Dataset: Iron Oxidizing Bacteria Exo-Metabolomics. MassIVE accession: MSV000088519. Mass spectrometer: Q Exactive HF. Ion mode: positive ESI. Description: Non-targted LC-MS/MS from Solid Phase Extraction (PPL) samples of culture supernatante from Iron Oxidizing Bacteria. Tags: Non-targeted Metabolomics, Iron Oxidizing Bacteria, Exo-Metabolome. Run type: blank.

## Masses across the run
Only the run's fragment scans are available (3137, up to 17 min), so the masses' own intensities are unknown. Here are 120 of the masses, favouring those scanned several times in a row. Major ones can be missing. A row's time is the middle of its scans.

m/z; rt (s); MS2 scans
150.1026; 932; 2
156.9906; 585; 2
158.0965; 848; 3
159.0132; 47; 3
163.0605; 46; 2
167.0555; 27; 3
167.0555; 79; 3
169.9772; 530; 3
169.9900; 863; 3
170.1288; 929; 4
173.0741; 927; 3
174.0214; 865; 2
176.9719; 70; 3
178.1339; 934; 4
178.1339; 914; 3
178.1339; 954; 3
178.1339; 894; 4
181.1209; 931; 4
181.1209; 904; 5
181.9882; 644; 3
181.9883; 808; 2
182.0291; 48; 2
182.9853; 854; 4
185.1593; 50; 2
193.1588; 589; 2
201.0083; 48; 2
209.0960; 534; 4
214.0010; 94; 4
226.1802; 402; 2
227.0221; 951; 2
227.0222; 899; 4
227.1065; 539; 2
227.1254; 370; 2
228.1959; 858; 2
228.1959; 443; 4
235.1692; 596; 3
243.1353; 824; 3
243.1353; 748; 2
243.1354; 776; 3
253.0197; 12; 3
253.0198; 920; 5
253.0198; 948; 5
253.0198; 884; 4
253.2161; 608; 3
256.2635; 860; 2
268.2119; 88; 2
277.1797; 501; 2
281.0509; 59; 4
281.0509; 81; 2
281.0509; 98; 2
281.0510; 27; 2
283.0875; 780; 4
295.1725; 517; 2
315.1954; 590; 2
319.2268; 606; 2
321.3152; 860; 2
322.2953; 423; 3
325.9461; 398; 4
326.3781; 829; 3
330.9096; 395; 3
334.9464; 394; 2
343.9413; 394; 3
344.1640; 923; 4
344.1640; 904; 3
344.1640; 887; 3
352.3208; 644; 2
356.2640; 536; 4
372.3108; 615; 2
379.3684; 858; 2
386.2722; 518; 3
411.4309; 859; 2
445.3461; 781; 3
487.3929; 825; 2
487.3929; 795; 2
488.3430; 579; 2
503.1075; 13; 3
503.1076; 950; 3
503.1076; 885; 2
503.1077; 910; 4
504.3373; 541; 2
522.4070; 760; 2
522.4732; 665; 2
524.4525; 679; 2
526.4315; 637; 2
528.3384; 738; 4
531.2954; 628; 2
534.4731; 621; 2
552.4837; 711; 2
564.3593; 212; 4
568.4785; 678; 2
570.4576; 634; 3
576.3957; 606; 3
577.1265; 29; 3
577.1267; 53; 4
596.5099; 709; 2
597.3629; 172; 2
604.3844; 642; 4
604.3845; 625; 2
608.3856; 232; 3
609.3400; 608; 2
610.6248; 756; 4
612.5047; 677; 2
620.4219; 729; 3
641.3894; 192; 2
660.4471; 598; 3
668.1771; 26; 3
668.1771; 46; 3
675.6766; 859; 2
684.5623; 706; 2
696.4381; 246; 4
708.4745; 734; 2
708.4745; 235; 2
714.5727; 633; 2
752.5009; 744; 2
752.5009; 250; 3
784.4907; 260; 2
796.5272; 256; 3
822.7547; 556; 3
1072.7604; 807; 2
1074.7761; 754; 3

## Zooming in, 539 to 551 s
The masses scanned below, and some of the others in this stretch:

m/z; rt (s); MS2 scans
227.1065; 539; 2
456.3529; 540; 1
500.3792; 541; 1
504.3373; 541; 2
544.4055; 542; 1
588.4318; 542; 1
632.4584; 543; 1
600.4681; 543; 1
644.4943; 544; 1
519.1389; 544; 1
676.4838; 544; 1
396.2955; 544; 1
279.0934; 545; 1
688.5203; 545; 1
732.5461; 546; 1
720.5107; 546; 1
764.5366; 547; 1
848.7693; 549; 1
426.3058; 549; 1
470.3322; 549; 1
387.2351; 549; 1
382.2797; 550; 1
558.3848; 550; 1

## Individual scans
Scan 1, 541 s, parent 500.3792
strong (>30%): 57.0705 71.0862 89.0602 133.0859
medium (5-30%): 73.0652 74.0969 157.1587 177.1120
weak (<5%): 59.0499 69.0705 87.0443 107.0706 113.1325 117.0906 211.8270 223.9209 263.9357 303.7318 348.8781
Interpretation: Tentatively CCCCCCCCOCCOCCOCCOCCOCCOCCOCCOCCO (C24H50O9, [M+NH4]+). Class: Organooxygen compounds.
Annotated peaks:
- m/z 57.0705 C4H9+
- m/z 69.0705 C5H9+
- m/z 71.0862 C5H11+
- m/z 73.0652 C4H9O+
- m/z 89.0602 C4H9O2+
- m/z 113.1325 C8H17+
- m/z 133.0859 C6H13O3+
- m/z 157.1587 C10H21O+
- m/z 177.1120 C8H17O4+
Candidates for C24H50O9 [M+NH4]+, with the chance of each:
- 63% CCCCCCCCOCCOCCOCCOCCOCCOCCOCCOCCO
- 37% other

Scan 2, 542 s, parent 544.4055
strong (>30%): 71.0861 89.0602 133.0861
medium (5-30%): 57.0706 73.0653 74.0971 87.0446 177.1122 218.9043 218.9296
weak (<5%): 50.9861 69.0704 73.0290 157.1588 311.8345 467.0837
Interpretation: Tentatively CCCCCCCCOCCOCCOCCOCCOCCOCCOCCOCCOCCO (C26H54O10, [M+NH4]+).
Annotated peaks:
- m/z 57.0706 C4H9+
- m/z 69.0704 C5H9+
- m/z 71.0861 C5H11+
- m/z 73.0653 C4H9O+
- m/z 87.0446 C4H7O2+
- m/z 89.0602 C4H9O2+
- m/z 133.0861 C6H13O3+
- m/z 157.1588 C10H21O+
- m/z 177.1122 C8H17O4+
Candidates for C26H54O10 [M+NH4]+, with the chance of each:
- 56% CCCCCCCCOCCOCCOCCOCCOCCOCCOCCOCCOCCO
- 7% CCCCC(CC)COCCOCCOCCOCCOCCOCCOCCOCCOCCO
- 37% other

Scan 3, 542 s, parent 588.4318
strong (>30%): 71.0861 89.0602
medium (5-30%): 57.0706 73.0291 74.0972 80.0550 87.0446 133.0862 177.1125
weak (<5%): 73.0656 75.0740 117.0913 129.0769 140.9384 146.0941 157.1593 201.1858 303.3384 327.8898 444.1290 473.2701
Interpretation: C28H62NO11+; most likely C28H58O11 as [M+NH4]+. No structure assigned.
Annotated peaks:
- m/z 57.0706 C4H9+
- m/z 71.0861 C5H11+
- m/z 73.0291 C3H5O2+
- m/z 87.0446 C4H7O2+
- m/z 89.0602 C4H9O2+
- m/z 133.0862 C6H13O3+
- m/z 177.1125 C8H17O4+
Candidates for C28H58O11 [M+NH4]+, with the chance of each:
- 50% CCCCCCCCOCCOCCOCCOCCOCCOCCOCCOCCOCCOCCO
- 6% CCCCC(CC)COCCOCCOCCOCCOCCOCCOCCOCCOCCOCCO
- 44% other

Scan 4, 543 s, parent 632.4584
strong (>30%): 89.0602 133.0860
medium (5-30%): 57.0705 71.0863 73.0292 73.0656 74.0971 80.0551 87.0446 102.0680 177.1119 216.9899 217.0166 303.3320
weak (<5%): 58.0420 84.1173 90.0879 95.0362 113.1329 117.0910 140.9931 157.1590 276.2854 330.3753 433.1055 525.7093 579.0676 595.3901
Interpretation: Tentatively CCCCCCCCOCCOCCOCCOCCOCCOCCOCCOCCOCCOCCOCCO or a related isomer (C30H62O12, [M+NH4]+). Class: Organooxygen compounds.
Annotated peaks:
- m/z 57.0705 C4H9+
- m/z 71.0863 C5H11+
- m/z 73.0292 C3H5O2+
- m/z 73.0656 C4H9O+
- m/z 87.0446 C4H7O2+
- m/z 89.0602 C4H9O2+
- m/z 133.0860 C6H13O3+
- m/z 177.1119 C8H17O4+
Candidates for C30H62O12 [M+NH4]+, with the chance of each:
- 43% CCCCCCCCOCCOCCOCCOCCOCCOCCOCCOCCOCCOCCOCCO
- 57% other

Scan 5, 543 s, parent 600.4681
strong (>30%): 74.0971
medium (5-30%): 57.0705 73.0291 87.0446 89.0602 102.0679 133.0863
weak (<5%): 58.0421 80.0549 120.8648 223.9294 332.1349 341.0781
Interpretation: Low-mass fragments fit 133.0863 C6H13O3+, 89.0602 C4H9O2+, 87.0446 C4H7O2+, 74.0971 C4H12N+, 73.0291 C3H5O2+, 57.0705 C4H9+. Possible markers: 89.0602 (polyethylene glycol unit).

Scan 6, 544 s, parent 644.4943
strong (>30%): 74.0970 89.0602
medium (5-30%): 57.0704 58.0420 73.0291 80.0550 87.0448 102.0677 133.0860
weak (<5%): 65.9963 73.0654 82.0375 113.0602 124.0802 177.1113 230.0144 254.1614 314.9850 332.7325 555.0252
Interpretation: Best ion formula, uncertain: C32H70NO11+.
Annotated peaks:
- m/z 57.0704 C4H9+
- m/z 73.0291 C3H5O2+
- m/z 87.0448 C4H7O2+
- m/z 89.0602 C4H9O2+
- m/z 133.0860 C6H13O3+

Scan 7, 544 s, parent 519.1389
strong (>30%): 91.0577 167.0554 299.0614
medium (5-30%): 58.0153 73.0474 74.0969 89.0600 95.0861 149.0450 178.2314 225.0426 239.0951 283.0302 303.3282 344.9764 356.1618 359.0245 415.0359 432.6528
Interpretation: Likely siloxane background ion.

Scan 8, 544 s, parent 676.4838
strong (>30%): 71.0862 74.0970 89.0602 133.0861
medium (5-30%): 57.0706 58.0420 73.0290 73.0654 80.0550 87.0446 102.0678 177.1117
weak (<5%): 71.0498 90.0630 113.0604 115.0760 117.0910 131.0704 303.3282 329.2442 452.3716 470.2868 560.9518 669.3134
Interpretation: The ion is C32H70NO13+. Class: Organooxygen compounds.
Annotated peaks:
- m/z 57.0706 C4H9+
- m/z 71.0862 C5H11+
- m/z 73.0290 C3H5O2+
- m/z 73.0654 C4H9O+
- m/z 87.0446 C4H7O2+
- m/z 89.0602 C4H9O2+
- m/z 133.0861 C6H13O3+

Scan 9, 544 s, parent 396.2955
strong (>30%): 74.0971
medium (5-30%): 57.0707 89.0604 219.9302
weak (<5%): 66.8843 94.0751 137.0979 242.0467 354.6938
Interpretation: Ranked ion formulas (unconfirmed): C19H42NO7+ 0.55. If C19H42NO7+: fragment formulas: 89.0604 C4H9O2+, 57.0707 C4H9+.

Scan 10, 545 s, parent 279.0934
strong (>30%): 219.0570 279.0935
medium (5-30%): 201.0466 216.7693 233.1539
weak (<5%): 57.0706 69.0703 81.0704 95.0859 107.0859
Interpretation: Likely Triphenylphosphine oxide, O=P(c1ccccc1)(c1ccccc1)c1ccccc1 (C18H15OP, [M+H]+).

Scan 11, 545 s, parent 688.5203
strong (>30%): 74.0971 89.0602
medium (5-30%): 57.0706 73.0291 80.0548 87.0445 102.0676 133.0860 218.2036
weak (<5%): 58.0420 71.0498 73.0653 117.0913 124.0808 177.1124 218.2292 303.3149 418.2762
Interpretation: Best ion formula, uncertain: C34H74NO12+.
Annotated peaks:
- m/z 57.0706 C4H9+
- m/z 73.0291 C3H5O2+
- m/z 87.0445 C4H7O2+
- m/z 89.0602 C4H9O2+
- m/z 133.0860 C6H13O3+

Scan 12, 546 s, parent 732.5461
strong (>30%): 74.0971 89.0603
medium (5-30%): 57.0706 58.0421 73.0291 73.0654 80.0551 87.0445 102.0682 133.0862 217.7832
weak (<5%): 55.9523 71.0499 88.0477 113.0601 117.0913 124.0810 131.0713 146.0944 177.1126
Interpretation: Best ion formula, uncertain: C36H78NO13+.
Annotated peaks:
- m/z 57.0706 C4H9+
- m/z 73.0291 C3H5O2+
- m/z 73.0654 C4H9O+
- m/z 87.0445 C4H7O2+
- m/z 89.0603 C4H9O2+
- m/z 133.0862 C6H13O3+
- m/z 177.1126 C8H17O4+

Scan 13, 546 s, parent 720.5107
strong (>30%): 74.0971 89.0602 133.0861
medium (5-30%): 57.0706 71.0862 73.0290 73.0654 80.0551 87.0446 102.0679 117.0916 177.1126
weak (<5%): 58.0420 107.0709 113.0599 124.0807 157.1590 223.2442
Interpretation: The ion is C34H74NO14+. Class: Organooxygen compounds.
Annotated peaks:
- m/z 57.0706 C4H9+
- m/z 71.0862 C5H11+
- m/z 73.0290 C3H5O2+
- m/z 73.0654 C4H9O+
- m/z 87.0446 C4H7O2+
- m/z 89.0602 C4H9O2+
- m/z 117.0916 C6H13O2+
- m/z 133.0861 C6H13O3+
- m/z 177.1126 C8H17O4+

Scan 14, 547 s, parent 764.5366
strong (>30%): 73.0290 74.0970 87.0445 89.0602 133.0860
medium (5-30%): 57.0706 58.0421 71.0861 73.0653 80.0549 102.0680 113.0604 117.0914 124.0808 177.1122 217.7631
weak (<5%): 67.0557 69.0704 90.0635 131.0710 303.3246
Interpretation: Low-mass fragments fit 133.0860 C6H13O3+, 117.0914 C6H13O2+, 113.0604 C6H9O2+, 89.0602 C4H9O2+, 87.0445 C4H7O2+, 74.0970 C4H12N+, 73.0653 C4H9O+, 73.0290 C3H5O2+, 71.0861 C5H11+, 57.0706 C4H9+. Possible markers: 133.0860 (polyethylene glycol unit), 89.0602 (polyethylene glycol unit).

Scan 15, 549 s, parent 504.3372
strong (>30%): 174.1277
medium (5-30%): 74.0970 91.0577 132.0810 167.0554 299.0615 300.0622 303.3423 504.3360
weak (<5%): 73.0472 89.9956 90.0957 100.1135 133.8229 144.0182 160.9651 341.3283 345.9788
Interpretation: Low-mass fragments fit 132.0810 C9H10N+, 74.0970 C4H12N+.

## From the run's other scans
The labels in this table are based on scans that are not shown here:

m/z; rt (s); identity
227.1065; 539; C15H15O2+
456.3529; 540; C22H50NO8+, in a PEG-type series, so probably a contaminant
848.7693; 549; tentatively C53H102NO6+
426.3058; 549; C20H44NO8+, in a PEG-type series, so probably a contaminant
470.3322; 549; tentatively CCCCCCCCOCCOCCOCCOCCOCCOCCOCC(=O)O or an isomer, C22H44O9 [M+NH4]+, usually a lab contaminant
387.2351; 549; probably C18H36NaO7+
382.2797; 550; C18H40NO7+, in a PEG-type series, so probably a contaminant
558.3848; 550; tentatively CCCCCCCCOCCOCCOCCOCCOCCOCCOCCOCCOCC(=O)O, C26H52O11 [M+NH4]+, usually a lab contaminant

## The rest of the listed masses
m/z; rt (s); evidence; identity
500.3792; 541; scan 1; tentatively CCCCCCCCOCCOCCOCCOCCOCCOCCOCCOCCO, C24H50O9 [M+NH4]+, usually a lab contaminant
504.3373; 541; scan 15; unassigned
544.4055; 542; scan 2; tentatively CCCCCCCCOCCOCCOCCOCCOCCOCCOCCOCCOCCO, C26H54O10 [M+NH4]+, usually a lab contaminant
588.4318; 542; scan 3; probably C28H58O11 [M+NH4]+, in a PEG-type series, so probably a contaminant
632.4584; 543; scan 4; tentatively CCCCCCCCOCCOCCOCCOCCOCCOCCOCCOCCOCCOCCOCCO or an isomer, C30H62O12 [M+NH4]+, usually a lab contaminant
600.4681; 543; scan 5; unassigned
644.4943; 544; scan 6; tentatively C32H70NO11+
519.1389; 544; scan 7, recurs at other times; probably a siloxane background ion (perhaps background, or a peak's tail)
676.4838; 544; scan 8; C32H70NO13+, in a PEG-type series, so probably a contaminant
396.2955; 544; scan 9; unassigned
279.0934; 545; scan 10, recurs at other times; likely Triphenylphosphine oxide, C18H15OP [M+H]+, usually a lab contaminant (perhaps background, or a peak's tail)
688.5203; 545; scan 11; tentatively C34H74NO12+
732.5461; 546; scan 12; tentatively C36H78NO13+
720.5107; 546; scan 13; C34H74NO14+, in a PEG-type series, so probably a contaminant
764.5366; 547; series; probably a PEG-type polymer or detergent, in a series with steps of C2H4O